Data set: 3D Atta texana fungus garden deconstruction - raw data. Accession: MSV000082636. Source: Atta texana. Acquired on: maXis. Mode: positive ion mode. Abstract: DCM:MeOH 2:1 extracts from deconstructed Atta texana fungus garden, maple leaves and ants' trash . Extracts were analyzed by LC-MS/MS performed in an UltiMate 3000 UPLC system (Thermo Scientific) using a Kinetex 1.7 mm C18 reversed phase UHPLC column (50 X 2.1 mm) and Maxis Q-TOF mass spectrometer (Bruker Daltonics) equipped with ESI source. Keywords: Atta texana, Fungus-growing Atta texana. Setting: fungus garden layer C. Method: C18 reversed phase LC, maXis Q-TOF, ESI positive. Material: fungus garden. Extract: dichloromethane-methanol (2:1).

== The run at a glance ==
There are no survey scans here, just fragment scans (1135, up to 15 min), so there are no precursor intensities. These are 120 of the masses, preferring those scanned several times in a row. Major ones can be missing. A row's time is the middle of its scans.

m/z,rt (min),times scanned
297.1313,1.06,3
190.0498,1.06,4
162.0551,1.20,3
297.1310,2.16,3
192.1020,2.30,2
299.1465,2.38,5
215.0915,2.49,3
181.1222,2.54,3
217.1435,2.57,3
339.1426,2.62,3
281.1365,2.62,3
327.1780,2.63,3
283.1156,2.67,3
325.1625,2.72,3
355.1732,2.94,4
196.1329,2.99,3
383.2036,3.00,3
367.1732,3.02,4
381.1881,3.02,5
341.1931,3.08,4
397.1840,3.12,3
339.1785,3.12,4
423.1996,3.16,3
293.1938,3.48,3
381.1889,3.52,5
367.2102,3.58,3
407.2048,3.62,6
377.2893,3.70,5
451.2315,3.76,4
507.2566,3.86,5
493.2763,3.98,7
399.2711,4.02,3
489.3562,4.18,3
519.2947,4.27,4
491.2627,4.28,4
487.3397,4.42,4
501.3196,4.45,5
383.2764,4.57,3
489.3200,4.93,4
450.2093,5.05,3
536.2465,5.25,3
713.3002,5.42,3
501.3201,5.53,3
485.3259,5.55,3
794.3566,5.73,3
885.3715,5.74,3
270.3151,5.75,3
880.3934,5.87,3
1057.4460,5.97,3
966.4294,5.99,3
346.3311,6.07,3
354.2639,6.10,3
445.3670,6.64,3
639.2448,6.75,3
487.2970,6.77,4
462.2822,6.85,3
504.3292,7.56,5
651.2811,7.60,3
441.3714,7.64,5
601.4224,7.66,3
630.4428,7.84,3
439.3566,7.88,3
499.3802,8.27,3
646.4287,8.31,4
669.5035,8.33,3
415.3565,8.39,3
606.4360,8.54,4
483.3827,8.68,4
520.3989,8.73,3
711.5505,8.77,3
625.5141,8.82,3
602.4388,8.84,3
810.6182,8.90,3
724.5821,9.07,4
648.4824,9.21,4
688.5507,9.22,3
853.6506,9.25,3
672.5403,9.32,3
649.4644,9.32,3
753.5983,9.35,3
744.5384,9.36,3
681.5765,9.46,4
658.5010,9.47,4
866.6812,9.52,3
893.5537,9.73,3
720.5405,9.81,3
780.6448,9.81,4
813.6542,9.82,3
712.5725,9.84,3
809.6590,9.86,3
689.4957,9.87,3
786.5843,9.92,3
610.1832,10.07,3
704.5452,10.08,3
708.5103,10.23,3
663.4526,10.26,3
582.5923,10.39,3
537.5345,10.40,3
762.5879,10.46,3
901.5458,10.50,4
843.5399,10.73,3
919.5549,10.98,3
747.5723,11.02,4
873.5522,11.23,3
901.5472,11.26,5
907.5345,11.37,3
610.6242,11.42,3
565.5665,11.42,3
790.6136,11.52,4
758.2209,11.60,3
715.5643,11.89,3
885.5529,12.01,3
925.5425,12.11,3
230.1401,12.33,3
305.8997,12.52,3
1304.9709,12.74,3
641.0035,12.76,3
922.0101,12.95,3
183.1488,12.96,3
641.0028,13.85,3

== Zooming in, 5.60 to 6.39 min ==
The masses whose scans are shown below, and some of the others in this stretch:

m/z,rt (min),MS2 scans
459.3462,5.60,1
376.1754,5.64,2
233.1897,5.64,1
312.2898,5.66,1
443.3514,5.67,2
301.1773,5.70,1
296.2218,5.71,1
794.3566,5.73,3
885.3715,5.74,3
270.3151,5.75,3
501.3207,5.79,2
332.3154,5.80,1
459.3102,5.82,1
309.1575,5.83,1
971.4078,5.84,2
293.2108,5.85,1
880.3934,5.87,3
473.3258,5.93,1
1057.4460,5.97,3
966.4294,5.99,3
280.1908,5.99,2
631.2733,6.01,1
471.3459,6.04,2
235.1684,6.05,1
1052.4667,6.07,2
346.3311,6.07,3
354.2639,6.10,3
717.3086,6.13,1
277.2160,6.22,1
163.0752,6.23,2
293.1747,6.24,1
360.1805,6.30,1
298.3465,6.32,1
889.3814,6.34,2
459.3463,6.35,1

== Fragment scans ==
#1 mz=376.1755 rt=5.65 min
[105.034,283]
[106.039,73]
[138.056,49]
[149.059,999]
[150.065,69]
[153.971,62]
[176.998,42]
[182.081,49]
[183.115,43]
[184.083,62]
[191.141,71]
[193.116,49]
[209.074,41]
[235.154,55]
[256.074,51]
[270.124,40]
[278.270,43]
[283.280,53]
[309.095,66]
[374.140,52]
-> Tentative composition C20H26NO6+. This scan alone may not settle the call. Confidence 0.79.
Structure candidates for C20H22O6 [M+NH4]+, most likely first:
- Triethylene glycol dibenzoate, O=C(OCCOCCOCCOC(=O)c1ccccc1)c1ccccc1 0.31
- other 0.69
Peak assignments:
- m/z 105.034 C7H5O+
- m/z 149.059 C9H9O2+
- m/z 182.081 C9H12NO3+ (C11H14O3 lost)

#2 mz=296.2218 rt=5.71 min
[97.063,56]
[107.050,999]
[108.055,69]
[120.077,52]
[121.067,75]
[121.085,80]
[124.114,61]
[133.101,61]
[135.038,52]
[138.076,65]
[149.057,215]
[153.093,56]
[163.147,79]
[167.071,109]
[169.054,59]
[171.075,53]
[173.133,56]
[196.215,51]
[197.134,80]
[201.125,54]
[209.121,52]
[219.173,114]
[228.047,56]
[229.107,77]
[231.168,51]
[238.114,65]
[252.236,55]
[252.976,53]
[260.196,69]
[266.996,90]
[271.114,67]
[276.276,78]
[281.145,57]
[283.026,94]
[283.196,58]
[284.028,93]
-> The ion is C17H30NO3+. Confidence 0.98.
Peak assignments:
- m/z 107.050 C7H7O+ (C10H23NO2 lost)
- m/z 133.101 C10H13+ (C7H17NO3 lost)
- m/z 167.071 C9H11O3+ (C8H19N lost)
- m/z 219.173 C15H23O+ (C2H7NO2 lost)

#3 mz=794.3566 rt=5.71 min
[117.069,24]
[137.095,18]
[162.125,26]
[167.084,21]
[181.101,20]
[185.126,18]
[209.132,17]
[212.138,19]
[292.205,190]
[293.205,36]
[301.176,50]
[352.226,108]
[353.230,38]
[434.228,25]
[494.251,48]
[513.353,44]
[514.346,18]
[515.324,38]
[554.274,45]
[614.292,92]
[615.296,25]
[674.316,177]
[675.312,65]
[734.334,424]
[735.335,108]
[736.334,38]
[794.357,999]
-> Mass differences fit C2H4O2 to 734.334, C6H12O6 to 614.292. Low-mass fragments fit 117.069 C9H9+.

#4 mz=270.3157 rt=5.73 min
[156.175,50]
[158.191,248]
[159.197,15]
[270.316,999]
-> Likely Dimethyldioctylammonium, CCCCCCCC[N+](C)(C)CCCCCCCC (C18H40N, [M]+). Confidence 0.82. Class: Organonitrogen compounds.
Structure candidates for C18H40N [M]+, most likely first:
- Dimethyldioctylammonium, CCCCCCCC[N+](C)(C)CCCCCCCC 0.82
- other 0.18
Peak assignments:
- m/z 156.175 C10H22N+ (C8H18 lost)
- m/z 158.191 C10H24N+ (C8H16 lost)
- m/z 270.316 C18H40N+ (precursor)

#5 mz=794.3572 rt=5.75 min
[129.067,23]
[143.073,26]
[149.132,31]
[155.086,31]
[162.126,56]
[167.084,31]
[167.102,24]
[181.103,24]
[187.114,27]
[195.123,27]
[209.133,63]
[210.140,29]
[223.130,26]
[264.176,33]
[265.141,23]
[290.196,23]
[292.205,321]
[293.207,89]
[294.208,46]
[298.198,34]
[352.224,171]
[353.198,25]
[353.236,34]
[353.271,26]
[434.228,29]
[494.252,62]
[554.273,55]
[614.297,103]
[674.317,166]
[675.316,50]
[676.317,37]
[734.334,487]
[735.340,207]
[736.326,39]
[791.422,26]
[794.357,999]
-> Mass differences fit C2H4O2 to 734.334, C6H12O6 to 614.297. Low-mass fragments fit 149.132 C11H17+.

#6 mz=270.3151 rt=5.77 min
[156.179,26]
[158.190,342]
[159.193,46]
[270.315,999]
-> The ion is C18H40N+. Confidence 0.95. Class: Organonitrogen compounds. This scan alone may not settle the call.
Peak assignments:
- m/z 158.190 C10H24N+ (C8H16 lost)
- m/z 270.315 C18H40N+ (precursor)

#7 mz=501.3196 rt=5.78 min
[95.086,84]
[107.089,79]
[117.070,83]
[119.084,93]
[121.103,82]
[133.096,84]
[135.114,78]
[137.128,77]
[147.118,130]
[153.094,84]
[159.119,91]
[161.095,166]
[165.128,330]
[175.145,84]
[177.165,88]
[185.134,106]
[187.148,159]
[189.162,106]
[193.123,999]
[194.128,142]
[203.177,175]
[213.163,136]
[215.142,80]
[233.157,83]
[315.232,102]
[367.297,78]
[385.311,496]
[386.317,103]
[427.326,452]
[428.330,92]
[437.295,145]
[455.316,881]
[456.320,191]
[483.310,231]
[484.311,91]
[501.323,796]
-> Ion C30H45O6+, likely [M+H]+ of C30H44O6; structure open. Confidence 0.93.
Peak assignments:
- m/z 95.086 C7H11+
- m/z 117.070 C9H9+
- m/z 165.128 C11H17O+
- m/z 187.148 C14H19+
- m/z 193.123 C12H17O2+
- m/z 213.163 C16H21+
- m/z 215.142 C15H19O+
- m/z 315.232 C21H31O2+ (C9H14O4 lost)
- m/z 367.297 C26H39O+ (C4H6O5 lost)
- m/z 385.311 C26H41O2+ (C4H4O4 lost)
- m/z 455.316 C29H43O4+ (CH2O2 lost)
- m/z 483.310 C30H43O5+ (H2O lost)
- m/z 501.323 C30H45O6+ (precursor)

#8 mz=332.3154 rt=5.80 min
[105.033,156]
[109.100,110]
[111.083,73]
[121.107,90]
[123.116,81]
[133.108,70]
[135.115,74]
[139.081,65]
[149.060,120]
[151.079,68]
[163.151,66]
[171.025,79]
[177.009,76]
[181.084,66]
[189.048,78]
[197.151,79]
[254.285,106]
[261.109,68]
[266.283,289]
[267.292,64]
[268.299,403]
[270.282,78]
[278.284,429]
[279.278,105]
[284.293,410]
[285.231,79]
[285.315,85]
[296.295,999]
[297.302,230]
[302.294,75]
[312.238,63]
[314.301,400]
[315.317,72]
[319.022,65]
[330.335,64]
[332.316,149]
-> The ion is C19H42NO3+. Confidence 0.96.
Peak assignments:
- m/z 123.116 C9H15+
- m/z 254.285 C17H36N+ (C2H6O3 lost)
- m/z 266.283 C18H36N+
- m/z 268.299 C18H38N+ (CH2O2 + H2O lost)
- m/z 278.284 C19H36N+ (3 H2O lost)
- m/z 284.293 C18H38NO+ (CH4O2 lost)
- m/z 296.295 C19H38NO+ (2 H2O lost)
- m/z 332.316 C19H42NO3+ (precursor)

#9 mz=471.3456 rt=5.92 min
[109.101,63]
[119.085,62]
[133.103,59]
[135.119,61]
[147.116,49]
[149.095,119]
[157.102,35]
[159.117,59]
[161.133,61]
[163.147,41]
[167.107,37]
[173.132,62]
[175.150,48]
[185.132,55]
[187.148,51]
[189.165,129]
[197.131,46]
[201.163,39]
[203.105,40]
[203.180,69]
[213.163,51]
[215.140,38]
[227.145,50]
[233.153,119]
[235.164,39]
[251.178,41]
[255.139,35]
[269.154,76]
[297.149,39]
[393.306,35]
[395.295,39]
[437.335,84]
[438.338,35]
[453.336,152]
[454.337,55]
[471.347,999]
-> The ion is C30H47O4+. Confidence 1.00.
Peak assignments:
- m/z 109.101 C8H13+
- m/z 119.085 C9H11+
- m/z 147.116 C11H15+
- m/z 149.095 C10H13O+
- m/z 157.102 C12H13+
- m/z 159.117 C12H15+
- m/z 163.147 C12H19+
- m/z 167.107 C10H15O2+
- m/z 173.132 C13H17+
- m/z 185.132 C14H17+
- m/z 187.148 C14H19+
- m/z 189.165 C14H21+
- m/z 201.163 C15H21+
- m/z 203.180 C15H23+
- m/z 213.163 C16H21+
- m/z 233.153 C15H21O2+
- m/z 251.178 C19H23+
- m/z 255.139 C17H19O2+
- m/z 269.154 C18H21O2+
- m/z 395.295 C27H39O2+ (C3H8O2 lost)
- m/z 453.336 C30H45O3+ (H2O lost)
- m/z 471.347 C30H47O4+ (precursor)

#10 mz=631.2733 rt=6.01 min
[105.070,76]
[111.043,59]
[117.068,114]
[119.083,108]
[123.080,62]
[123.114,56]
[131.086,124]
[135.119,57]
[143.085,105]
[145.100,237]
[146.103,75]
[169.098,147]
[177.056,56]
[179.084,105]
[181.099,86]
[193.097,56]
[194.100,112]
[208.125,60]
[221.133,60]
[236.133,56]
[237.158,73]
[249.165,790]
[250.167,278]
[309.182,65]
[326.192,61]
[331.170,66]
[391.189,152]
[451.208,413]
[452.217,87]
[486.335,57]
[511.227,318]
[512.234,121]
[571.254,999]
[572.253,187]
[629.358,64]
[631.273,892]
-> Ion C31H44NaO12+, likely [M+Na]+ of C31H44O12; structure open. Confidence 0.80.
Peak assignments:
- m/z 105.070 C8H9+
- m/z 123.080 C8H11O+
- m/z 131.086 C10H11+
- m/z 143.085 C11H11+
- m/z 221.133 C17H17+
- m/z 249.165 C19H21+
- m/z 309.182 C19H26NaO2+
- m/z 331.170 C23H23O2+
- m/z 391.189 C23H28NaO4+
- m/z 451.208 C25H32NaO6+ (C6H12O6 lost)
- m/z 511.227 C27H36NaO8+ (C4H8O4 lost)
- m/z 631.273 C31H44NaO12+ (precursor)

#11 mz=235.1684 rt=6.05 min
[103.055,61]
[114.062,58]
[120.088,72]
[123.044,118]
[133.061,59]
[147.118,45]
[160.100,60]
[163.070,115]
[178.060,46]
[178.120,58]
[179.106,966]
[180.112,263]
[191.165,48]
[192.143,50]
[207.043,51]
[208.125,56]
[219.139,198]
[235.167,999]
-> Mass differences fit C4H8 to 179.106. Candidate ion formulas, none certain: C15H23O2+ 0.27.

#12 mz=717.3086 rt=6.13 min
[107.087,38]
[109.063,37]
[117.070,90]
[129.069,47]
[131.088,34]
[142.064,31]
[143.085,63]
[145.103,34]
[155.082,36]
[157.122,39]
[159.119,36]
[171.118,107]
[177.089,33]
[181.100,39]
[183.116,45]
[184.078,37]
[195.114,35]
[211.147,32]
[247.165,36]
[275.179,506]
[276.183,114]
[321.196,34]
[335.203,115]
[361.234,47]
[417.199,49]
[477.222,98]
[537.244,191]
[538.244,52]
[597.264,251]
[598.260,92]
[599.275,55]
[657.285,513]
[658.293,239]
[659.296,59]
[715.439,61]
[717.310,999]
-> Tentative composition C35H50NaO14+. This scan alone may not settle the call. Confidence 0.87.
Peak assignments:
- m/z 109.063 C5H10NaO+
- m/z 117.070 C9H9+
- m/z 129.069 C10H9+
- m/z 143.085 C11H11+
- m/z 157.122 C9H17O2+
- m/z 177.089 C9H14NaO2+
- m/z 181.100 C14H13+
- m/z 183.116 C14H15+
- m/z 211.147 C16H19+
- m/z 275.179 C21H23+
- m/z 361.234 C20H34NaO4+
- m/z 477.222 C27H34NaO6+
- m/z 537.244 C29H38NaO8+ (C6H12O6 lost)
- m/z 597.264 C31H42NaO10+ (C4H8O4 lost)
- m/z 657.285 C33H46NaO12+ (C2H4O2 lost)
- m/z 658.293 C33H47NaO12+•
- m/z 717.310 C35H50NaO14+ (precursor)

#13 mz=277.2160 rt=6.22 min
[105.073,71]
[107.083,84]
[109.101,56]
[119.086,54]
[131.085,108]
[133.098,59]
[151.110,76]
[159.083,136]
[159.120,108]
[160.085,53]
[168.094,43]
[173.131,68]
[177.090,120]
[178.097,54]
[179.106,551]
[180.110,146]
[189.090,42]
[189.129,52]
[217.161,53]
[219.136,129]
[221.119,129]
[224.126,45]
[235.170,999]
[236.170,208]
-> The ion is C18H29O2+. This scan alone may not settle the call. Confidence 0.97.
Structure candidates for C18H28O2 [M+H]+, most likely first:
- Bolandiol, CC12CCC3C4CCC(O)C=C4CCC3C1CCC2O 0.22
- 19-Nor-5-androstenediol, CC12CCC3C4CCC(O)CC4=CCC3C1CCC2O 0.16
- other 0.62
Peak assignments:
- m/z 109.101 C8H13+ (C10H16O2 lost)
- m/z 119.086 C9H11+ (C9H18O2 lost)
- m/z 131.085 C10H11+ (C8H18O2 lost)
- m/z 177.090 C11H13O2+ (C7H16 lost)
- m/z 179.106 C11H15O2+ (C7H14 lost)
- m/z 235.170 C15H23O2+ (C3H6 lost)

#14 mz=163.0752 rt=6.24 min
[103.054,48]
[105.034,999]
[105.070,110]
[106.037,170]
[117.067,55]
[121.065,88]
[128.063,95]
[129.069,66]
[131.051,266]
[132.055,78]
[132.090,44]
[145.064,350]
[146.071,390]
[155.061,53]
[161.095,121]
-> Likely Benzoylacetone, CC(=O)CC(=O)c1ccccc1 (C10H10O2, [M+H]+). Confidence 0.76.
Structure candidates for C10H10O2 [M+H]+, most likely first:
- Benzoylacetone, CC(=O)CC(=O)c1ccccc1 0.76
- other 0.24
Peak assignments:
- m/z 103.054 C8H7+ (C2H4O2 lost)
- m/z 105.034 C7H5O+ benzoyl
- m/z 105.070 C8H9+ (C2H2O2 lost)
- m/z 121.065 C8H9O+ (C2H2O lost)
- m/z 145.064 C10H9O+ (H2O lost)

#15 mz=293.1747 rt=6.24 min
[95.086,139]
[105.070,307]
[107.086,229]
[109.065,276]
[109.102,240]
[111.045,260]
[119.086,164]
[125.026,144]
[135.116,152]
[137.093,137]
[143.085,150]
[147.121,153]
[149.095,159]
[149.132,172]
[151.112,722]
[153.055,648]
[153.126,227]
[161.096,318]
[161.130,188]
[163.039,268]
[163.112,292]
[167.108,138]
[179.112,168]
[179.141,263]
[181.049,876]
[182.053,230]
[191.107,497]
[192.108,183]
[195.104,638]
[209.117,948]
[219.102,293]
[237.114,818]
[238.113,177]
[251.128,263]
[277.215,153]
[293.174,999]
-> Ion C17H25O4+, likely [M+H]+ of C17H24O4; structure open. Confidence 0.72.
Structure candidates for C17H24O4 [M+H]+, most likely first:
- CC(C)COC(=O)C1=C(C(=O)OCC(C)C)C2C=CC1C2 0.04
- CCC(C)C(=O)c1c(OC)cc2c(c1O)CCC(C)(C)O2 0.04
- dibutyl bicyclo[2.2.1]hepta-2,5-diene-2,3-dicarboxylate, CCCCOC(=O)C1=C(C(=O)OCCCC)C2C=CC1C2 0.03
- other 0.89
Peak assignments:
- m/z 95.086 C7H11+ (C10H14O4 lost)
- m/z 105.070 C8H9+ (C9H16O4 lost)
- m/z 107.086 C8H11+ (C9H14O4 lost)
- m/z 109.065 C7H9O+ (C10H16O3 lost)
- m/z 109.102 C8H13+ (C9H12O4 lost)
- m/z 119.086 C9H11+ (C8H14O4 lost)
- m/z 143.085 C11H11+ (C6H14O4 lost)
- m/z 149.095 C10H13O+ (C7H12O3 lost)
- m/z 149.132 C11H17+ (C6H8O4 lost)
- m/z 151.112 C10H15O+ (C7H10O3 lost)
- m/z 153.055 C8H9O3+ (C9H16O lost)
- m/z 161.096 C11H13O+ (C6H12O3 lost)
- m/z 163.039 C9H7O3+ (C8H18O lost)
- m/z 163.112 C11H15O+ (C6H10O3 lost)
- m/z 181.049 C9H9O4+ (C8H16 lost)
- m/z 191.107 C12H15O2+ (C5H10O2 lost)
- m/z 209.117 C12H17O3+ (C5H8O lost)
- m/z 219.102 C13H15O3+ (C4H10O lost)
- m/z 251.128 C14H19O4+ (C3H6 lost)
- m/z 293.174 C17H25O4+ (precursor)

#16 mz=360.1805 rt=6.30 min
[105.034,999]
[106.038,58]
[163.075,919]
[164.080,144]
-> Tentatively Di(propylene glycol) dibenzoate, CC(COCC(C)OC(=O)c1ccccc1)OC(=O)c1ccccc1 (C20H22O5, [M+NH4]+). Confidence 0.62. Class: Benzene and substituted derivatives.
Structure candidates for C20H22O5 [M+NH4]+, most likely first:
- Di(propylene glycol) dibenzoate, CC(COCC(C)OC(=O)c1ccccc1)OC(=O)c1ccccc1 0.62
- 2-(2-benzoyloxypropoxy)propyl benzoate, CC(COC(=O)c1ccccc1)OCC(C)OC(=O)c1ccccc1 0.14
- 2-(1-benzoyloxypropan-2-yloxy)propyl benzoate, CC(COC(=O)c1ccccc1)OC(C)COC(=O)c1ccccc1 0.06
- 3-(3-benzoyloxypropoxy)propyl benzoate, O=C(OCCCOCCCOC(=O)c1ccccc1)c1ccccc1 0.04
- other 0.14
Peak assignments:
- m/z 105.034 C7H5O+
- m/z 163.075 C10H11O2+ (C10H15NO3 lost)

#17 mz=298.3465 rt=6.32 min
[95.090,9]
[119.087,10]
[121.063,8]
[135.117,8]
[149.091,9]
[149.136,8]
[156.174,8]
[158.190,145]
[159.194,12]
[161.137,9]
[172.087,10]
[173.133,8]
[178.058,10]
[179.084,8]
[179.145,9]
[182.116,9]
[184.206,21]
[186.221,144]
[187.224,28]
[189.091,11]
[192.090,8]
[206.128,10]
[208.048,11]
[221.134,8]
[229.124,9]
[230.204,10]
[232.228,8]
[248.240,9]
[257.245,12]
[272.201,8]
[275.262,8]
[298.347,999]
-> The ion is C20H44N+. Confidence 0.95. Class: Organonitrogen compounds.
Peak assignments:
- m/z 156.174 C10H22N+ (C10H22 lost)
- m/z 158.190 C10H24N+ (C10H20 lost)
- m/z 184.206 C12H26N+ (C8H18 lost)
- m/z 186.221 C12H28N+ (C8H16 lost)
- m/z 298.347 C20H44N+ (precursor)

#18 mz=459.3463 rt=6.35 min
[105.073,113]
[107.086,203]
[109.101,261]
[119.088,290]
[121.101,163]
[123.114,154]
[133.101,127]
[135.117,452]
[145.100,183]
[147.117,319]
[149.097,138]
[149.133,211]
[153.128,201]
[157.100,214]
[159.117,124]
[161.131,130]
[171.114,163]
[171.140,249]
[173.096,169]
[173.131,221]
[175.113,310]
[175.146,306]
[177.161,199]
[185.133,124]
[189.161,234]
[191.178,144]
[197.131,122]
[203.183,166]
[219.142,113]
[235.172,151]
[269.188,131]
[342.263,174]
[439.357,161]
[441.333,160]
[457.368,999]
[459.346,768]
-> Tentative composition C29H47O4+.

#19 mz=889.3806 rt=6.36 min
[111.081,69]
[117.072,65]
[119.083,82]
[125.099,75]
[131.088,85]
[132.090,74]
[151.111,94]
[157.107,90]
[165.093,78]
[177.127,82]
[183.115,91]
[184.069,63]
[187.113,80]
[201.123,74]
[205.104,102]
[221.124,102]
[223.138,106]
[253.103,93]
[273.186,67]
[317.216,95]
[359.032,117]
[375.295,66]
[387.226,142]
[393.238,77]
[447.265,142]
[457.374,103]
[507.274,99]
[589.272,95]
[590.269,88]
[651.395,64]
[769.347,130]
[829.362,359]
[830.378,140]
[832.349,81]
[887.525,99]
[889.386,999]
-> Tentative composition C43H62NaO18+. This scan alone may not settle the call.

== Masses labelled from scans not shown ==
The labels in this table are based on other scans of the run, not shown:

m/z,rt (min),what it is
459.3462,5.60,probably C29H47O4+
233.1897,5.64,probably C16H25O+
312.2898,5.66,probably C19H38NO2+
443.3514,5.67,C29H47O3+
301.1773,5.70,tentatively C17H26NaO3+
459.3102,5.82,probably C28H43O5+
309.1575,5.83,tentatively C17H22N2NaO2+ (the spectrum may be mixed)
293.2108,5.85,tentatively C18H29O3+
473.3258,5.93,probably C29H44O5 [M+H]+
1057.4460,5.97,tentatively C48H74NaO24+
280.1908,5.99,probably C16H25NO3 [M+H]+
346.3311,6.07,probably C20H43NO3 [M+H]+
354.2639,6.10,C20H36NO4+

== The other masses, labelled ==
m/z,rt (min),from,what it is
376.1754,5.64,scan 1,tentatively C20H26NO6+
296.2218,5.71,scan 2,C17H30NO3+
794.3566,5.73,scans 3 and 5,unlabelled
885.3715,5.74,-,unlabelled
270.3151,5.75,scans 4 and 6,"likely Dimethyldioctylammonium, C18H40N [M]+, usually a lab contaminant"
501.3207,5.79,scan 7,probably C30H44O6 [M+H]+
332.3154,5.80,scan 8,C19H42NO3+
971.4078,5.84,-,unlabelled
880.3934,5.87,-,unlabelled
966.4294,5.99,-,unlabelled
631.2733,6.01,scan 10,probably C31H44O12 [M+Na]+
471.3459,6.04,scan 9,C30H47O4+
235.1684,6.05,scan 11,unlabelled
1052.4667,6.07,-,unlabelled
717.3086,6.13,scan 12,tentatively C35H50NaO14+
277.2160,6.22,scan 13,probably C18H29O2+
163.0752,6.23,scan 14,"likely Benzoylacetone, C10H10O2 [M+H]+"
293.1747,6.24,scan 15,probably C17H24O4 [M+H]+
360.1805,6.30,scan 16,"tentatively Di(propylene glycol) dibenzoate, C20H22O5 [M+NH4]+, usually a lab contaminant"
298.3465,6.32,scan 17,C20H44N+
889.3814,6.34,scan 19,tentatively C43H62NaO18+
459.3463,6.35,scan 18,tentatively C29H47O4+